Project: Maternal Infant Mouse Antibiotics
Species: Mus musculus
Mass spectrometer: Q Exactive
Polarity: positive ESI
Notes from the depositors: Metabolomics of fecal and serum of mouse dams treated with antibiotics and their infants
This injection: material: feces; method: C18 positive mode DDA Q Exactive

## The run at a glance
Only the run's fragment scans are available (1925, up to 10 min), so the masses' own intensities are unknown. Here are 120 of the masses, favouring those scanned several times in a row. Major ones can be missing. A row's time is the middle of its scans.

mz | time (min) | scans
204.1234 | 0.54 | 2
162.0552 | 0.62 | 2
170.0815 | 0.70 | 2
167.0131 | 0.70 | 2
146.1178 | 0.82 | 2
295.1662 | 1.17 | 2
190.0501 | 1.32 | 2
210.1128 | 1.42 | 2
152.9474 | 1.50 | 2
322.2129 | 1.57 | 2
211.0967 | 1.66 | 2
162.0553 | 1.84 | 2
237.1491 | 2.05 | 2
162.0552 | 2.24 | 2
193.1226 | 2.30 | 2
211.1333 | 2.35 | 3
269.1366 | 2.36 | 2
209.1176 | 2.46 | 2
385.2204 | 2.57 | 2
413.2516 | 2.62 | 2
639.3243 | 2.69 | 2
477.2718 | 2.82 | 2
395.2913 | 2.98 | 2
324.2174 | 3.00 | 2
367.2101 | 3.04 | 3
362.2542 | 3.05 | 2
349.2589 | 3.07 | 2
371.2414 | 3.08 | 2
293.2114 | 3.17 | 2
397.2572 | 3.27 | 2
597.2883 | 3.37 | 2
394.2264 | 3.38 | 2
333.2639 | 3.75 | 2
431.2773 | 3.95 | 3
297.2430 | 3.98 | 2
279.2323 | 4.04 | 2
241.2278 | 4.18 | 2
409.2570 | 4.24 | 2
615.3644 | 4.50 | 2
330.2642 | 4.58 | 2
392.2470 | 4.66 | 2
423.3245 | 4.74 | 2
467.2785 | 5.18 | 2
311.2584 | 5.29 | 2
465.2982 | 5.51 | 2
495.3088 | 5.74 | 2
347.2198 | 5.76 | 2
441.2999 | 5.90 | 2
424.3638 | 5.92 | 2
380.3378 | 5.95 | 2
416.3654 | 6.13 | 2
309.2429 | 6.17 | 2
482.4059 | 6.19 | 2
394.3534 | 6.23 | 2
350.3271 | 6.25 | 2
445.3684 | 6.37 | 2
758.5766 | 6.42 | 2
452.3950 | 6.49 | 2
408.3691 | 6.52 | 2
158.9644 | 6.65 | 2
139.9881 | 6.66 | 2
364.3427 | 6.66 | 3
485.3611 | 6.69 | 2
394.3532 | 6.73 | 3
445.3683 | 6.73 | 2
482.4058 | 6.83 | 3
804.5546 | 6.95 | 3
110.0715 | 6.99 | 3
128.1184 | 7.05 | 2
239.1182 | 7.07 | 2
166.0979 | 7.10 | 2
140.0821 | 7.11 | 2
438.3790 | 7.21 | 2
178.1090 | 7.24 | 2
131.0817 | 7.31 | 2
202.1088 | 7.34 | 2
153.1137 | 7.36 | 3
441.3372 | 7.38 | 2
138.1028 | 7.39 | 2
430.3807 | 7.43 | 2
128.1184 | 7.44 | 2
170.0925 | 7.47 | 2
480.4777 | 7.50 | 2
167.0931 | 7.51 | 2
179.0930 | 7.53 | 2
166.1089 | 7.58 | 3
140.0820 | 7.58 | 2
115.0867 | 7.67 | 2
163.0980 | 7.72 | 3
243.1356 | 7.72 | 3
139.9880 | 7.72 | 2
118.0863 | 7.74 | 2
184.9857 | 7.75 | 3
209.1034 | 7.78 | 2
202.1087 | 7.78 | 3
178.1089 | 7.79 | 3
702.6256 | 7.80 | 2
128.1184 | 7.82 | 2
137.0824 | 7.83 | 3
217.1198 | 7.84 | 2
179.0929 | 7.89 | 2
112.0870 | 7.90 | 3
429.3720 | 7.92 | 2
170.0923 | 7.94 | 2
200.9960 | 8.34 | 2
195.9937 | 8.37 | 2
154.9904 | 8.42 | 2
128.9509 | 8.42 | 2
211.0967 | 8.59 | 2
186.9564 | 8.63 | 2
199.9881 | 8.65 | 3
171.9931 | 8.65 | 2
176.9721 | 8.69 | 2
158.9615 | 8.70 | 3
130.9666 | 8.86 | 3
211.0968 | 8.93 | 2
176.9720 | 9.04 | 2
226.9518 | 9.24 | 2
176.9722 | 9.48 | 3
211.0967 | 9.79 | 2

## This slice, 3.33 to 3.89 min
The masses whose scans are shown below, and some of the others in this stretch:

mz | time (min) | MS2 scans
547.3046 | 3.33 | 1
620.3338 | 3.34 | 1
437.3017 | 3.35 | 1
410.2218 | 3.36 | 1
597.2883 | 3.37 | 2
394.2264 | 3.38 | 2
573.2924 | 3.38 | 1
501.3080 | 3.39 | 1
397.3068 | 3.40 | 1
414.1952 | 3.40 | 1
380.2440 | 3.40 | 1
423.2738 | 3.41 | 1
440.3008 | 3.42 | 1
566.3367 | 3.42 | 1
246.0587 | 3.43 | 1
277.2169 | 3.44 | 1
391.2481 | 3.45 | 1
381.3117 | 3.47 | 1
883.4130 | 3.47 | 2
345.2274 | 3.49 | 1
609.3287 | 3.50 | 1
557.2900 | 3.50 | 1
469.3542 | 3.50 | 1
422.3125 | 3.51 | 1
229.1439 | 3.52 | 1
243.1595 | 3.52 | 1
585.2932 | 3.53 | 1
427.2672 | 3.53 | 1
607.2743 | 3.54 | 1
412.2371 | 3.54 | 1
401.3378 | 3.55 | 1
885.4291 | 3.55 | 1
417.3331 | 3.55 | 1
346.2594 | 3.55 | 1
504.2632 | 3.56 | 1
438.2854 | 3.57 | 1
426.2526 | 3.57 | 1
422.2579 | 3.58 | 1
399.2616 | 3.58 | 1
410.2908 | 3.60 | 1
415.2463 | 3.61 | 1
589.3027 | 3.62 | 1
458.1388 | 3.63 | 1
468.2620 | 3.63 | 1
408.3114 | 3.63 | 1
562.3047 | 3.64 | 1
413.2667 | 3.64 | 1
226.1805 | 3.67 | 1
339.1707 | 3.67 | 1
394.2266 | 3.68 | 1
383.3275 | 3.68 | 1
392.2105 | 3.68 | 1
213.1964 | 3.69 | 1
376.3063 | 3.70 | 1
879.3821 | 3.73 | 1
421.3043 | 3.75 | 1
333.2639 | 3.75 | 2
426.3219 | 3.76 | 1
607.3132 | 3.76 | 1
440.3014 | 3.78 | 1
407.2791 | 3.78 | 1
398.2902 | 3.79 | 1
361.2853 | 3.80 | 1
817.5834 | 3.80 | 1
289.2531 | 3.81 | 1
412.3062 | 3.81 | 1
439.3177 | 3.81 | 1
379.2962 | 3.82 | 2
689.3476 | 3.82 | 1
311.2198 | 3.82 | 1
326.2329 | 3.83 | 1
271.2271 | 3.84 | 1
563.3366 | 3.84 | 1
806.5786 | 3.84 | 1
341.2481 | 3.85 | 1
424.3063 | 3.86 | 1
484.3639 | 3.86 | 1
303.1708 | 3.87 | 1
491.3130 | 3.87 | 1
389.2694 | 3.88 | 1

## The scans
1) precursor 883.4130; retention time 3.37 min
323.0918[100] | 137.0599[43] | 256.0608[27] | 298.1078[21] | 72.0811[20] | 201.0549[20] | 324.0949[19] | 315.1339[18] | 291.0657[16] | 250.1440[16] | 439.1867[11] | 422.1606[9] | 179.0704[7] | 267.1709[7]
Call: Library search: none. No formula scored well. Fragments with one fitting formula: 137.0599 C8H9O2+, 72.0811 C4H10N+.

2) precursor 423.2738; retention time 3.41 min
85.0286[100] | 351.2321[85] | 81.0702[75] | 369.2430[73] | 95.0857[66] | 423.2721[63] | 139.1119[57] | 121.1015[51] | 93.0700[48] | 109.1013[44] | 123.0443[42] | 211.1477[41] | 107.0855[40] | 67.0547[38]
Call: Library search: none. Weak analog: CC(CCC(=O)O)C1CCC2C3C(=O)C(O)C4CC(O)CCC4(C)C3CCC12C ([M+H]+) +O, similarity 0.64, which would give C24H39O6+. Ranked ion formulas (unconfirmed): C24H39O6+ 0.88. Assuming C24H39O6+: peaks explained: 369.2430 C24H33O3+, 351.2321 C24H31O2+, 211.1477 C16H19+, 139.1119 C9H15O+, 123.0443 C7H7O2+, 121.1015 C9H13+, 109.1013 C8H13+, 107.0855 C8H11+, 95.0857 C7H11+, 93.0700 C7H9+, 85.0286 C4H5O2+, 81.0702 C6H9+, 67.0547 C5H7+. Mass differences fit 3 H2O to 369.2430.

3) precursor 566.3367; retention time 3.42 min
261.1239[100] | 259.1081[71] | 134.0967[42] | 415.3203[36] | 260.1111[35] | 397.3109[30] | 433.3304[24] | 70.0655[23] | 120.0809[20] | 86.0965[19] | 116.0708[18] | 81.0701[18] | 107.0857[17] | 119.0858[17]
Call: Best ion formula, uncertain: C27H52NO9S+. A better scan would help confirm this. Estimated probability 0.79.
Assigned peaks:
  81.0701: C6H9+
  107.0857: C8H11+
  119.0858: C9H11+

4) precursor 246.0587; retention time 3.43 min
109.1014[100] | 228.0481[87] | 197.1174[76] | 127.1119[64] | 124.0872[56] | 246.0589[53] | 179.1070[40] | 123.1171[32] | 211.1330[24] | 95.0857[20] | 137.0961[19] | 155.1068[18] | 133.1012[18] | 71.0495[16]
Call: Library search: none. No formula scored well. Mass differences fit H2O to 228.0481.

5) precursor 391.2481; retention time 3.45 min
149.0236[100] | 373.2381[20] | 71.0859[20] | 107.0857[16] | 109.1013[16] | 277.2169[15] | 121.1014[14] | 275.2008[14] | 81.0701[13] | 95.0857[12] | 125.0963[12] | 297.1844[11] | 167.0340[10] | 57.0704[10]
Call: Ion formula C23H35O5+; adduct and structure open. Estimated probability 0.92.
Assigned peaks:
  57.0704: C4H9+
  71.0859: C5H11+
  81.0701: C6H9+
  95.0857: C7H11+
  107.0857: C8H11+
  109.1013: C8H13+
  121.1014: C9H13+
  125.0963: C8H13O+
  149.0236: C8H5O3+
  167.0340: C8H7O4+
  275.2008: C18H27O2+ loss of C5H8O3
  277.2169: C18H29O2+ loss of C5H6O3
  297.1844: C20H25O2+
  373.2381: C23H33O4+ loss of H2O

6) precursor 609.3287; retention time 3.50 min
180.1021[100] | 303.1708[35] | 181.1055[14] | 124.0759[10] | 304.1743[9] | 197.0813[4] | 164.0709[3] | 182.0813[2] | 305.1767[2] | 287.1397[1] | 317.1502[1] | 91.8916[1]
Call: Best ion formula, uncertain: C33H45N4O7+. Estimated probability 0.87. Likely class: Tetrapyrroles and derivatives.
Assigned peaks:
  124.0759: C7H10NO+
  180.1021: C10H14NO2+
  197.0813: C10H13O4+
  303.1708: C17H23N2O3+

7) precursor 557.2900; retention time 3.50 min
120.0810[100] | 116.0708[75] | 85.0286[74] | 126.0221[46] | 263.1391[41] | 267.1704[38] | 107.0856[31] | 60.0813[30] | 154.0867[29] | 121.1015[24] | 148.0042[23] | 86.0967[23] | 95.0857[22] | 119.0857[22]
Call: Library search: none. Ranked ion formulas (unconfirmed): C27H45N2O8S+ 0.74. Assuming C27H45N2O8S+: peaks explained: 267.1704 C14H23N2O3+, 263.1391 C14H19N2O3+, 154.0867 C8H12NO2+, 126.0221 C2H8NO3S+, 121.1015 C9H13+, 120.0810 C8H10N+, 119.0857 C9H11+, 116.0708 C5H10NO2+, 107.0856 C8H11+, 95.0857 C7H11+, 86.0967 C5H12N+, 85.0286 C4H5O2+, 60.0813 C3H10N+.

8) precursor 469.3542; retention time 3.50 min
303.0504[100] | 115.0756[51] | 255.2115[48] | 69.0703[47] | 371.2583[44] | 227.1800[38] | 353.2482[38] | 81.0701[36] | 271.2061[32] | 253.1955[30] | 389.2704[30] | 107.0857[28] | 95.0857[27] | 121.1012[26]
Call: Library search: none. No formula scored well. Fragments with one fitting formula: 121.1012 C9H13+, 115.0756 C6H11O2+, 107.0857 C8H11+, 95.0857 C7H11+, 81.0701 C6H9+, 69.0703 C5H9+.

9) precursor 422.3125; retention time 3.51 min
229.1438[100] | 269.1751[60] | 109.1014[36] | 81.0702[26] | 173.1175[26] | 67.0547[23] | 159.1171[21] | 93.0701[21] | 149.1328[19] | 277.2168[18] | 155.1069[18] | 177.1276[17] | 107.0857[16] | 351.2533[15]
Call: Probably MG 18:1;O3, C21H40O7, as [M+NH4]+. Estimated probability 0.73.
Assigned peaks:
  67.0547: C5H7+
  81.0702: C6H9+
  93.0701: C7H9+
  107.0857: C8H11+
  109.1014: C8H13+
  149.1328: C11H17+
  155.1069: C9H15O2+
  159.1171: C12H15+
  173.1175: C9H17O3+
  177.1276: C12H17O+
  229.1438: C12H21O4+
  277.2168: C18H29O2+
  351.2533: C21H35O4+

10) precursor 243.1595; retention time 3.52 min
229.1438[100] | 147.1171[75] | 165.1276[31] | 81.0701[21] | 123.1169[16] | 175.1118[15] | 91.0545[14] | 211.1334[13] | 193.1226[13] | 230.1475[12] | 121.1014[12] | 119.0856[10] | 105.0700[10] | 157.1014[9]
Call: A weak lead: FA 12:2;O2 methyl ester, C13H22O4, [M+H]+. Estimated probability 0.54.
Assigned peaks:
  81.0701: C6H9+ loss of C7H14O4
  91.0545: C7H7+
  105.0700: C8H9+
  119.0856: C9H11+
  121.1014: C9H13+ loss of C4H10O4
  123.1169: C9H15+ loss of C4H8O4
  147.1171: C11H15+
  157.1014: C12H13+
  165.1276: C11H17O+ loss of C2H6O3
  175.1118: C12H15O+
  193.1226: C12H17O2+
  211.1334: C12H19O3+ loss of CH4O
  229.1438: C12H21O4+ loss of CH2

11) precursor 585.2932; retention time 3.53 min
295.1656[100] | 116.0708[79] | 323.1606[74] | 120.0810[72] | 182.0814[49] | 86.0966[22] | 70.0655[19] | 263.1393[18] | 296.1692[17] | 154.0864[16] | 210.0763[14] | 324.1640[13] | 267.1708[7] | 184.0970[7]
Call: C30H41N4O8+; most likely C30H40N4O8 as [M+H]+. No structure assigned. Estimated probability 0.77.
Assigned peaks:
  70.0655: C4H8N+
  86.0966: C5H12N+
  116.0708: C5H10NO2+
  120.0810: C8H10N+
  154.0864: C8H12NO2+
  182.0814: C9H12NO3+
  184.0970: C9H14NO3+
  210.0763: C10H12NO4+
  263.1393: C14H19N2O3+
  267.1708: C14H23N2O3+
  295.1656: C15H23N2O4+
  323.1606: C16H23N2O5+

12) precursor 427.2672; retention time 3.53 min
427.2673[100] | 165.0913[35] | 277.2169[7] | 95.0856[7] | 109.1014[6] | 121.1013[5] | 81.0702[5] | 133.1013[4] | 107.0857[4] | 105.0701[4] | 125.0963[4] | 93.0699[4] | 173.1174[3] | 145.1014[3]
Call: Elutes with scan 9, and the two masses fit one molecule, C21H40O7, as [M+NH4]+ there and [M+Na]+ here. The ion is then C21H40NaO7+.
Assigned peaks:
  81.0702: C6H9+
  93.0699: C7H9+
  95.0856: C7H11+
  105.0701: C8H9+
  107.0857: C8H11+
  109.1014: C8H13+
  121.1013: C9H13+
  125.0963: C8H13O+
  133.1013: C10H13+
  145.1014: C11H13+
  165.0913: C10H13O2+
  173.1174: C9H17O3+
  277.2169: C18H29O2+
  427.2673: precursor

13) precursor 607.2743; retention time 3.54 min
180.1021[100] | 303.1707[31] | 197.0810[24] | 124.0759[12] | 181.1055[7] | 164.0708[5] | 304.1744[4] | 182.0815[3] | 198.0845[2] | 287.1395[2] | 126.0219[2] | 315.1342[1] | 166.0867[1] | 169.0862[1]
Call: Comes out with scan 11, and together they fit one molecule, C30H40N4O8, as [M+H]+ there and [M+Na]+ here. So this ion is probably C30H40N4NaO8+.
Assigned peaks:
  124.0759: C7H10NO+
  164.0708: C9H10NO2+
  180.1021: C10H14NO2+
  303.1707: C17H23N2O3+

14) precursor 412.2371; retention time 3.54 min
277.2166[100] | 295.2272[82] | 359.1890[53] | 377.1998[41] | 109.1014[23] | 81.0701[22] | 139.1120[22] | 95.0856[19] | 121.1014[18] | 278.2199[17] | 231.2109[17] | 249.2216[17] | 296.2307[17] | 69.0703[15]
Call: C18H38NO7S+; most likely C18H34O7S as [M+NH4]+. No structure assigned. Estimated probability 0.88.
Assigned peaks:
  69.0703: C5H9+
  81.0701: C6H9+
  95.0856: C7H11+
  109.1014: C8H13+
  121.1014: C9H13+
  139.1120: C9H15O+
  231.2109: C17H27+
  249.2216: C17H29O+
  359.1890: C18H31O5S+ loss of 2 H2O + NH3
  377.1998: C18H33O6S+ loss of H2O + NH3

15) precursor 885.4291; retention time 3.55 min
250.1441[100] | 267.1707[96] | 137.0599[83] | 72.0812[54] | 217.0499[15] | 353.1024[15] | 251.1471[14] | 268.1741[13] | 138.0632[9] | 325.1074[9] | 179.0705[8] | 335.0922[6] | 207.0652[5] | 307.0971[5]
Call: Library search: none. No formula scored well. Fragments with one fitting formula: 137.0599 C8H9O2+, 72.0812 C4H10N+.

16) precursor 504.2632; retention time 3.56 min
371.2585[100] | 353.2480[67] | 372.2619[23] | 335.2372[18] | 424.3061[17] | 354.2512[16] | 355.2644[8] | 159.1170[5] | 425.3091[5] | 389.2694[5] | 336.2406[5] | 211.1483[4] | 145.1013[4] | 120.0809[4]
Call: C24H42NO8S+; most likely C24H38O8S as [M+NH4]+. No structure assigned.

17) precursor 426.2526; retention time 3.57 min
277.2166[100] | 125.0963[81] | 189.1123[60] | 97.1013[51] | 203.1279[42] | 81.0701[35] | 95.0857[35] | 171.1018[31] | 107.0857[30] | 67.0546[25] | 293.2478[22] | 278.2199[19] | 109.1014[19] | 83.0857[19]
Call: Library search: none. No formula scored well. Fragments with one fitting formula: 171.1018 C9H15O3+, 125.0963 C8H13O+, 109.1014 C8H13+, 107.0857 C8H11+, 97.1013 C7H13+, 95.0857 C7H11+, 83.0857 C6H11+, 81.0701 C6H9+, 67.0546 C5H7+.

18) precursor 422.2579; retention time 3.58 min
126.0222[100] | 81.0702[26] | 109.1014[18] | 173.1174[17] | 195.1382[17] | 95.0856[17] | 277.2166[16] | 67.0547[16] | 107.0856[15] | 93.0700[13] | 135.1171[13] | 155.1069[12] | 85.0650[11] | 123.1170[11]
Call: A weak lead: FA 18:1;O2 amide of taurine, C20H39NO6S, [M+H]+. A better scan would help confirm this. Estimated probability 0.68.
Assigned peaks:
  67.0547: C5H7+
  81.0702: C6H9+
  85.0650: C5H9O+
  93.0700: C7H9+
  95.0856: C7H11+
  107.0856: C8H11+
  109.1014: C8H13+
  123.1170: C9H15+
  126.0222: C2H8NO3S+
  135.1171: C10H15+
  155.1069: C9H15O2+
  173.1174: C9H17O3+
  195.1382: C12H19O2+
  277.2166: C18H29O2+

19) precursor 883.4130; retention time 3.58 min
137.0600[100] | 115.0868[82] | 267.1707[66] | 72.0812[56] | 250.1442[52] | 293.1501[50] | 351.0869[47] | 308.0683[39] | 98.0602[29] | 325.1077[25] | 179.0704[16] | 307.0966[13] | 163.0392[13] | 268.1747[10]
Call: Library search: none. No formula scored well. Fragments with one fitting formula: 137.0600 C8H9O2+, 115.0868 C5H11N2O+, 98.0602 C5H8NO+, 72.0812 C4H10N+.

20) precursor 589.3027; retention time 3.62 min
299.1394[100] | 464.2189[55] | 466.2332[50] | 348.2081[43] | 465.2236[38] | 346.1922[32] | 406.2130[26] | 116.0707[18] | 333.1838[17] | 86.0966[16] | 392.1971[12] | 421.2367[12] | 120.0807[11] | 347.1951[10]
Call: C33H41N4O6+; most likely C33H40N4O6 as [M+H]+. No structure assigned. Estimated probability 0.94.
Assigned peaks:
  86.0966: C5H12N+
  116.0707: C5H10NO2+
  120.0807: C8H10N+
  299.1394: C17H19N2O3+
  333.1838: C21H23N3O+•
  346.1922: C22H24N3O+
  348.2081: C22H26N3O+
  392.1971: C23H26N3O3+ loss of C10H15NO3
  406.2130: C24H28N3O3+ loss of C9H13NO3
  421.2367: C25H31N3O3+•
  464.2189: C26H30N3O5+ loss of C7H11NO
  466.2332: C26H32N3O5+ loss of C7H9NO

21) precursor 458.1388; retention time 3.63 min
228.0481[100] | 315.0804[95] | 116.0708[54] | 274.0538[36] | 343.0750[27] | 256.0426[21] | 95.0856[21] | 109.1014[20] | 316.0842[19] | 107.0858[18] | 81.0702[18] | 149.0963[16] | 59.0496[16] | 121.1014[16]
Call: Best formula C22H23N3O6S as [M+H]+; not identified further.
Assigned peaks:
  59.0496: C3H7O+
  81.0702: C6H9+
  95.0856: C7H11+
  107.0858: C8H11+
  109.1014: C8H13+
  116.0708: C5H10NO2+
  121.1014: C9H13+
  149.0963: C10H13O+
  228.0481: C13H10NOS+
  256.0426: C14H10NO2S+
  274.0538: C14H12NO3S+ loss of C8H12N2O3
  315.0804: C16H15N2O3S+ loss of C6H9NO3
  343.0750: C17H15N2O4S+ loss of C5H9NO2

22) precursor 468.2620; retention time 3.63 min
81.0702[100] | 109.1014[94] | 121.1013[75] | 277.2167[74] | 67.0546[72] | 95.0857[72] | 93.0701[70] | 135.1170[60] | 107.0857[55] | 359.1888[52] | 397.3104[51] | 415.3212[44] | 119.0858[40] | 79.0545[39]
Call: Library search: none. No formula scored well. Fragments with one fitting formula: 135.1170 C10H15+, 121.1013 C9H13+, 119.0858 C9H11+, 109.1014 C8H13+, 107.0857 C8H11+, 95.0857 C7H11+, 93.0701 C7H9+, 81.0702 C6H9+, 79.0545 C6H7+, 67.0546 C5H7+.

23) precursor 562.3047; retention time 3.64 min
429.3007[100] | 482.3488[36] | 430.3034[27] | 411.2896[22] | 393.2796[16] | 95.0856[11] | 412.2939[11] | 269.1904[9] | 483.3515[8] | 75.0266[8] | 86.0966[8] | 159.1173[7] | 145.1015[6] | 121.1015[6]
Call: Best ion formula, uncertain: C27H48NO9S+.

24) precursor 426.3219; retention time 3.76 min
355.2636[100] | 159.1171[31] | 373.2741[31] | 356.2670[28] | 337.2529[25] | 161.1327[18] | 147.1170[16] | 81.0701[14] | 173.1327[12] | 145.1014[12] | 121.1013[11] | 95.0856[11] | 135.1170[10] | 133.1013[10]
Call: [M+NH4]+ of C24H40O5. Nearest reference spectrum cholic acid, CC(CCC(=O)O)C1CCC2C3C(O)CC4CC(O)CCC4(C)C3CC(O)C12C; the fit is partial, so an isomer is as likely.
Assigned peaks:
  81.0701: C6H9+
  95.0856: C7H11+
  121.1013: C9H13+
  133.1013: C10H13+
  135.1170: C10H15+
  145.1014: C11H13+
  147.1170: C11H15+
  159.1171: C12H15+
  161.1327: C12H17+
  173.1327: C13H17+
  337.2529: C24H33O+
  355.2636: C24H35O2+
  373.2741: C24H37O3+ loss of 2 H2O + NH3

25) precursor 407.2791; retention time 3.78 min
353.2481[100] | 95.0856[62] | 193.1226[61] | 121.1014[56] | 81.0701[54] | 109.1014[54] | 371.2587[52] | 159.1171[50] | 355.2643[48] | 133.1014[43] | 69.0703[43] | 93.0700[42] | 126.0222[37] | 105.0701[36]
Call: Best ion formula, uncertain: C24H39O5+. Estimated probability 0.80.
Assigned peaks:
  69.0703: C5H9+
  81.0701: C6H9+
  93.0700: C7H9+
  95.0856: C7H11+
  105.0701: C8H9+
  109.1014: C8H13+
  121.1014: C9H13+
  133.1014: C10H13+
  159.1171: C12H15+
  193.1226: C12H17O2+
  353.2481: C24H33O2+ loss of 3 H2O
  371.2587: C24H35O3+ loss of 2 H2O

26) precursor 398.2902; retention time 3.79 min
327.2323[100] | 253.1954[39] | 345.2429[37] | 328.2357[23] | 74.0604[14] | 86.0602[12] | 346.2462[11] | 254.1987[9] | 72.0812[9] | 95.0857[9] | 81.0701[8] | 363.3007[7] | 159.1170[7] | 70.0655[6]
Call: C22H40NO5+; most likely C22H36O5 as [M+NH4]+. No structure assigned. Estimated probability 0.97.
Assigned peaks:
  81.0701: C6H9+
  95.0857: C7H11+
  159.1170: C12H15+
  253.1954: C19H25+
  327.2323: C22H31O2+
  345.2429: C22H33O3+ loss of 2 H2O + NH3
Candidates for C22H36O5 [M+NH4]+, with the chance of each:
  Bisnorcholic acid, CC(C(=O)O)C1CCC2C3C(O)CC4CC(O)CCC4(C)C3CC(O)C12C, p=0.19
  Dinoravicholic acid, CC(C(=O)O)C1C(O)CC2C3C(O)CC4CC(O)CCC4(C)C3CCC21C, p=0.05
  CC12CCC(O)CC1CC(O)C1C3CCC(CCCC(=O)O)C3C(O)CC12, p=0.05
  Dinorhyocholic acid, CC(C(=O)O)C1CCC2C3C(O)C(O)C4CC(O)CCC4(C)C3CCC12C, p=0.03
  CC(C(=O)O)C1CCC2C3CCC4CC(O)(O)CCC4(C)C3CC(O)C12C, p=0.03
  other, p=0.65

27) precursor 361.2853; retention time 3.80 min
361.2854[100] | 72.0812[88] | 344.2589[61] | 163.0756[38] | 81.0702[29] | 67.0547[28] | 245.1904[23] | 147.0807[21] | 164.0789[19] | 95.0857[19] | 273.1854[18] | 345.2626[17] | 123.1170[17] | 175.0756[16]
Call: Best ion formula, uncertain: C22H37N2O2+. Estimated probability 0.52.
Assigned peaks:
  67.0547: C5H7+
  72.0812: C4H10N+
  81.0702: C6H9+
  95.0857: C7H11+
  123.1170: C9H15+
  147.0807: C10H11O+
  163.0756: C10H11O2+ loss of C12H26N2
  175.0756: C11H11O2+ loss of C11H26N2
  245.1904: C17H25O+ loss of C5H12N2O
  273.1854: C18H25O2+ loss of C4H12N2
  344.2589: C22H34NO2+ loss of NH3
  361.2854: precursor

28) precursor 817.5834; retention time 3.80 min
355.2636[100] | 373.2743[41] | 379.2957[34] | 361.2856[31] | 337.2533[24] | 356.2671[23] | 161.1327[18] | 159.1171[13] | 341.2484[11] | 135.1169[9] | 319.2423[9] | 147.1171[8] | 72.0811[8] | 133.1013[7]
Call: Comes out with scan 24, and the two masses fit one molecule, C24H40O5, as [M+NH4]+ there and [2M+H]+ here. That would make the ion C48H81O10+.
Assigned peaks:
  133.1013: C10H13+
  135.1169: C10H15+
  147.1171: C11H15+
  159.1171: C12H15+
  161.1327: C12H17+
  319.2423: C24H31+
  337.2533: C24H33O+
  341.2484: C23H33O2+
  355.2636: C24H35O2+
  373.2743: C24H37O3+

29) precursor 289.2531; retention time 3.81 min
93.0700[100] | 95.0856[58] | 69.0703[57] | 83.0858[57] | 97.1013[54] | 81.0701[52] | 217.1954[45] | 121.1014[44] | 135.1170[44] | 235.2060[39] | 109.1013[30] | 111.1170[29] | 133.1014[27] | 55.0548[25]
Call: Ion formula C20H33O+; adduct and structure open. Estimated probability 1.00.
Assigned peaks:
  55.0548: C4H7+
  69.0703: C5H9+
  81.0701: C6H9+
  83.0858: C6H11+
  93.0700: C7H9+ loss of C13H24O
  95.0856: C7H11+ loss of C13H22O
  97.1013: C7H13+ loss of C13H20O
  109.1013: C8H13+ loss of C12H20O
  111.1170: C8H15+ loss of C12H18O
  121.1014: C9H13+ loss of C11H20O
  133.1014: C10H13+ loss of C10H20O
  135.1170: C10H15+ loss of C10H18O
  217.1954: C16H25+ loss of C4H8O
  235.2060: C16H27O+ loss of C4H6

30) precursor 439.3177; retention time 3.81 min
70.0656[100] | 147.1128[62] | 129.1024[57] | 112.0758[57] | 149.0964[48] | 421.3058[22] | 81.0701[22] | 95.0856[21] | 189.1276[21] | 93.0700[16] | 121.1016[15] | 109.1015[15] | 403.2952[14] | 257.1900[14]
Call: Level 4: C24H42N2O5 | [M+H]+.
Assigned peaks:
  70.0656: C4H8N+
  81.0701: C6H9+
  93.0700: C7H9+
  95.0856: C7H11+
  109.1015: C8H13+
  112.0758: C6H10NO+
  121.1016: C9H13+
  129.1024: C6H13N2O+
  147.1128: C6H15N2O2+
  149.0964: C10H13O+
  189.1276: C13H17O+
  403.2952: C24H39N2O3+ loss of 2 H2O
  421.3058: C24H41N2O4+ loss of H2O

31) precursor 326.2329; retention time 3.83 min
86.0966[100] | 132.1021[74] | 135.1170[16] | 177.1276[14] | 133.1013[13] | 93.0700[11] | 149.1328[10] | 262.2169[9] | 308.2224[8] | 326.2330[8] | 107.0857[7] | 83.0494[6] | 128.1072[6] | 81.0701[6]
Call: C18H32NO4+; most likely C18H31NO4 as [M+H]+. No structure assigned. Estimated probability 0.70.
Assigned peaks:
  81.0701: C6H9+
  83.0494: C5H7O+
  86.0966: C5H12N+
  93.0700: C7H9+
  107.0857: C8H11+
  128.1072: C7H14NO+ loss of C11H18O3
  132.1021: C6H14NO2+ loss of C12H18O2
  133.1013: C10H13+ loss of C8H19NO4
  135.1170: C10H15+ loss of C8H17NO4
  149.1328: C11H17+ loss of C7H15NO4
  177.1276: C12H17O+ loss of C6H15NO3
  262.2169: C17H28NO+ loss of CH2O2 + H2O
  308.2224: C18H30NO3+ loss of H2O
  326.2330: precursor
Candidates for C18H31NO4 [M+H]+, with the chance of each:
  N-<9,10-dihydrojasmonoyl>-(S)-isoleucine, CCCCCC1C(=O)CCC1CC(=O)NC(C(=O)O)C(C)CC, p=0.21
  other, p=0.79

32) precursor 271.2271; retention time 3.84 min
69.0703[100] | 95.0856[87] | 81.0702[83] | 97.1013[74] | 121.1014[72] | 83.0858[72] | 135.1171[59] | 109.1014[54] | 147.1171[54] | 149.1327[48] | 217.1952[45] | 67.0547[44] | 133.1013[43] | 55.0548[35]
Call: Level 3: related to the [M+H]+ ion of Nephrosteranic acid, CCCCCCCCCCCC1OC(=O)C(C)C1C(=O)O, with -CO (-27.9949 Da). Likely C16H30O3, observed as [M+H]+. The link is tentative.
Assigned peaks:
  55.0548: C4H7+
  67.0547: C5H7+
  69.0703: C5H9+
  81.0702: C6H9+ loss of C10H22O3
  83.0858: C6H11+ loss of C10H20O3
  95.0856: C7H11+ loss of C9H20O3
  97.1013: C7H13+ loss of C9H18O3
  109.1014: C8H13+ loss of C8H18O3
  121.1014: C9H13+
  133.1013: C10H13+
  135.1171: C10H15+
  147.1171: C11H15+
  149.1327: C11H17+
  217.1952: C16H25+ loss of 3 H2O

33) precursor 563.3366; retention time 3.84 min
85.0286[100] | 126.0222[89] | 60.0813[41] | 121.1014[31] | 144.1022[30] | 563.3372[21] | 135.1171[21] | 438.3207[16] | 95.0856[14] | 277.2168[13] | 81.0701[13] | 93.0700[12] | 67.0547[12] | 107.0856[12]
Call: C27H51N2O8S+; most likely C27H50N2O8S as [M+H]+. No structure assigned. Estimated probability 0.95.
Assigned peaks:
  60.0813: C3H10N+
  67.0547: C5H7+
  81.0701: C6H9+
  85.0286: C4H5O2+
  93.0700: C7H9+
  95.0856: C7H11+
  107.0856: C8H11+
  121.1014: C9H13+
  126.0222: C2H8NO3S+
  135.1171: C10H15+
  144.1022: C7H14NO2+
  277.2168: C18H29O2+
  563.3372: precursor
Candidates for C27H50N2O8S [M+H]+, with the chance of each:
  C[N+](C)(C)CC(CC(=O)[O-])OC(=O)CCCCCCCC=CCCCCCCCC(=O)NCCS(=O)(=O)O (in silico), p=0.19
  other, p=0.81

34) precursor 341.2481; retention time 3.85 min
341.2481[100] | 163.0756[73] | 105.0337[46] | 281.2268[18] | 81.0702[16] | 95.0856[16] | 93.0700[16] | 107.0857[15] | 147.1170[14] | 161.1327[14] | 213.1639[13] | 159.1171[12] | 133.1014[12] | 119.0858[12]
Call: Ion formula C23H33O2+; adduct and structure open. Estimated probability 1.00. Likely class: Steroids and steroid derivatives.
Assigned peaks:
  81.0702: C6H9+
  93.0700: C7H9+
  95.0856: C7H11+
  105.0337: C7H5O+
  107.0857: C8H11+
  119.0858: C9H11+
  133.1014: C10H13+
  147.1170: C11H15+ loss of C12H18O2
  159.1171: C12H15+ loss of C11H18O2
  161.1327: C12H17+ loss of C11H16O2
  163.0756: C10H11O2+ loss of C13H22
  213.1639: C16H21+ loss of C7H12O2
  281.2268: C21H29+ loss of C2H4O2
  341.2481: precursor

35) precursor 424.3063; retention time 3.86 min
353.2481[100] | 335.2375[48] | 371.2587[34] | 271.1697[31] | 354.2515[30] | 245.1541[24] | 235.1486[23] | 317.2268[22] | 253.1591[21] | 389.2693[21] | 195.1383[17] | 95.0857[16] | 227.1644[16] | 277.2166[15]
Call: Tentatively 7-Ketodeoxycholic acid, CC(CCC(=O)O)C1CCC2C3C(=O)CC4CC(O)CCC4(C)C3CC(O)C12C (C24H38O5, [M+NH4]+). Estimated probability 0.65.
Assigned peaks:
  95.0857: C7H11+
  195.1383: C12H19O2+
  227.1644: C13H23O3+ loss of C11H19NO2
  277.2166: C18H29O2+ loss of C6H13NO3
  335.2375: C24H31O+
  353.2481: C24H33O2+
  371.2587: C24H35O3+ loss of 2 H2O + NH3
  389.2693: C24H37O4+ loss of H2O + NH3
Candidates for C24H38O5 [M+NH4]+, with the chance of each:
  7-Ketodeoxycholic acid, CC(CCC(=O)O)C1CCC2C3C(=O)CC4CC(O)CCC4(C)C3CC(O)C12C, p=0.65
  other, p=0.35

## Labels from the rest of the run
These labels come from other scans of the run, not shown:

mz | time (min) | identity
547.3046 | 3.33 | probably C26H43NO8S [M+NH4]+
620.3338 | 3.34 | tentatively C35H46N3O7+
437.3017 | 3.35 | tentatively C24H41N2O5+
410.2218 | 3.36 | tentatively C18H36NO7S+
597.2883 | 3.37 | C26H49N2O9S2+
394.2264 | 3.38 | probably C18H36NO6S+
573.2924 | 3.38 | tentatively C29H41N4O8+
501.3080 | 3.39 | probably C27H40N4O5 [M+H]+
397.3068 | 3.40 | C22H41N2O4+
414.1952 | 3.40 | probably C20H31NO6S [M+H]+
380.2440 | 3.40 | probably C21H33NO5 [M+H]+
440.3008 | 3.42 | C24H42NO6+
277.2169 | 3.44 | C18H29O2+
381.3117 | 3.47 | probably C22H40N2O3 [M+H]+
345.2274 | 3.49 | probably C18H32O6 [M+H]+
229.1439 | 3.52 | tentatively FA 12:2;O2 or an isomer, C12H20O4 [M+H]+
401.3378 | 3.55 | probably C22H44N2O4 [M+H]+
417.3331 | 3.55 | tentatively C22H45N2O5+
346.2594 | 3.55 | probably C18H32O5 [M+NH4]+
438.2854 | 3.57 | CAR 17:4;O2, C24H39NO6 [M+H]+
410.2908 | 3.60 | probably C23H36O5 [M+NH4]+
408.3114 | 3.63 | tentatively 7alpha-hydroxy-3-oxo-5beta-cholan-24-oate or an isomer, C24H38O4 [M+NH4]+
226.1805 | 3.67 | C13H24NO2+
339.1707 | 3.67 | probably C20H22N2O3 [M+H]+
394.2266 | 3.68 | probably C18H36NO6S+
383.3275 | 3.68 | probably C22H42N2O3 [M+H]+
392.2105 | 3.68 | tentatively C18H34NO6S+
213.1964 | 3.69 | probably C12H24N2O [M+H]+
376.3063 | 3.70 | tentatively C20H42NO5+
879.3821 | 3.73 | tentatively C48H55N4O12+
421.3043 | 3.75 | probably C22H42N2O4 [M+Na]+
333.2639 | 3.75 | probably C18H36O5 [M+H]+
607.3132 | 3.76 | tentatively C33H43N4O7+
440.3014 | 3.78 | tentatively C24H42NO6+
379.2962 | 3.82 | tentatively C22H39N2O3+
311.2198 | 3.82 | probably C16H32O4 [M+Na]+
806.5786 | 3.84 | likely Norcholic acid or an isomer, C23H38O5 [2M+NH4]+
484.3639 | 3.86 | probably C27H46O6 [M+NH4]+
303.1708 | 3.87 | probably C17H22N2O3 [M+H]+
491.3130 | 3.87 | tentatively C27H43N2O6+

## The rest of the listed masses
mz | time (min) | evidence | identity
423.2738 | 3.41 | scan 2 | unassigned
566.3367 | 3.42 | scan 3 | tentatively C27H52NO9S+
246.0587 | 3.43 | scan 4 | unassigned
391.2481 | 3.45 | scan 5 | C23H35O5+
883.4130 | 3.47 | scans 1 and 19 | unassigned
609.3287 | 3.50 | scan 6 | tentatively C33H45N4O7+
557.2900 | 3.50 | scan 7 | unassigned
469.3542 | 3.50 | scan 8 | unassigned
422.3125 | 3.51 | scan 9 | likely MG 18:1;O3, C21H40O7 [M+NH4]+
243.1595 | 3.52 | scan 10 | tentatively FA 12:2;O2 methyl ester, C13H22O4 [M+H]+
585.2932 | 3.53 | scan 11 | probably C30H40N4O8 [M+H]+
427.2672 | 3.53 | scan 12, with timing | probably [M+Na]+ of the molecule that gives 422.3125 (likely MG 18:1;O3)
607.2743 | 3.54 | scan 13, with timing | probably [M+Na]+ of the molecule that gives 585.2932 (C30H40N4O8)
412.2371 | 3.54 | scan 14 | probably C18H34O7S [M+NH4]+
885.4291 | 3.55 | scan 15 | unassigned
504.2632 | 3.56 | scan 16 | probably C24H38O8S [M+NH4]+
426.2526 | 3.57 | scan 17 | unassigned
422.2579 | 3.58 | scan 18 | tentatively FA 18:1;O2 amide of taurine, C20H39NO6S [M+H]+
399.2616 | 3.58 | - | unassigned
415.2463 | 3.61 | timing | probably [M+Na]+ of the molecule that gives 410.2908 (C23H36O5)
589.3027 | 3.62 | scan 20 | probably C33H40N4O6 [M+H]+
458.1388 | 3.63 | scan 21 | probably C22H23N3O6S [M+H]+
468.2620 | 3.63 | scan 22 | unassigned
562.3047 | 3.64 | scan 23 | tentatively C27H48NO9S+
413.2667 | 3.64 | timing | probably [M+Na]+ of the molecule that gives 408.3114 (tentatively 7alpha-hydroxy-3-oxo-5beta-cholan-24-oate or an isomer)
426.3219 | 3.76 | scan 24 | tentatively cholic acid or an isomer, C24H40O5 [M+NH4]+
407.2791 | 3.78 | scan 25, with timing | probably [M+H]+ of the molecule that gives 424.3063 (tentatively 7-Ketodeoxycholic acid)
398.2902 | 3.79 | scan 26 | probably C22H36O5 [M+NH4]+
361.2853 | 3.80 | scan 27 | tentatively C22H37N2O2+
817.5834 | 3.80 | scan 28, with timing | probably [2M+H]+ of the molecule that gives 426.3219 (tentatively cholic acid or an isomer)
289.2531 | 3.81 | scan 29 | C20H33O+
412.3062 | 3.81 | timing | probably [M+NH4]+ of the molecule that gives 806.5786 (likely Norcholic acid or an isomer)
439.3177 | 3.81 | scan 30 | probably C24H42N2O5 [M+H]+
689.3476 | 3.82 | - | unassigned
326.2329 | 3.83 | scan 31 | probably C18H31NO4 [M+H]+
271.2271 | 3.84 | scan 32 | probably C16H30O3 [M+H]+
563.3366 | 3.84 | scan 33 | probably C27H50N2O8S [M+H]+
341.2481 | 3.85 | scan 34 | C23H33O2+
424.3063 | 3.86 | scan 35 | tentatively 7-Ketodeoxycholic acid, C24H38O5 [M+NH4]+
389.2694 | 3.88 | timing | probably [M+H-H2O]+ of the molecule that gives 424.3063 (tentatively 7-Ketodeoxycholic acid)

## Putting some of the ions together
- At 3.51 min, 2 masses probably come from one molecule, likely MG 18:1;O3 (C21H40O7): 422.3125 [M+NH4]+ and 427.2672 [M+Na]+.
- At 3.53 min, 2 masses probably come from one molecule, C30H40N4O8: 585.2932 [M+H]+ and 607.2743 [M+Na]+.
- At 3.60 min, 2 masses probably come from one molecule, C23H36O5: 410.2908 [M+NH4]+ and 415.2463 [M+Na]+.
- At 3.63 min, 2 masses probably come from one molecule, tentatively 7alpha-hydroxy-3-oxo-5beta-cholan-24-oate or an isomer (C24H38O4): 408.3114 [M+NH4]+ and 413.2667 [M+Na]+.
- At 3.76 min, 2 masses probably come from one molecule, tentatively cholic acid or an isomer (C24H40O5): 426.3219 [M+NH4]+ and 817.5834 [2M+H]+.
- At 3.84 min, 2 masses probably come from one molecule, likely Norcholic acid or an isomer (C23H38O5): 806.5786 [2M+NH4]+ and 412.3062 [M+NH4]+.
- At 3.86 min, 3 masses probably come from one molecule, tentatively 7-Ketodeoxycholic acid (C24H38O5): 424.3063 [M+NH4]+, 407.2791 [M+H]+ and 389.2694 [M+H-H2O]+.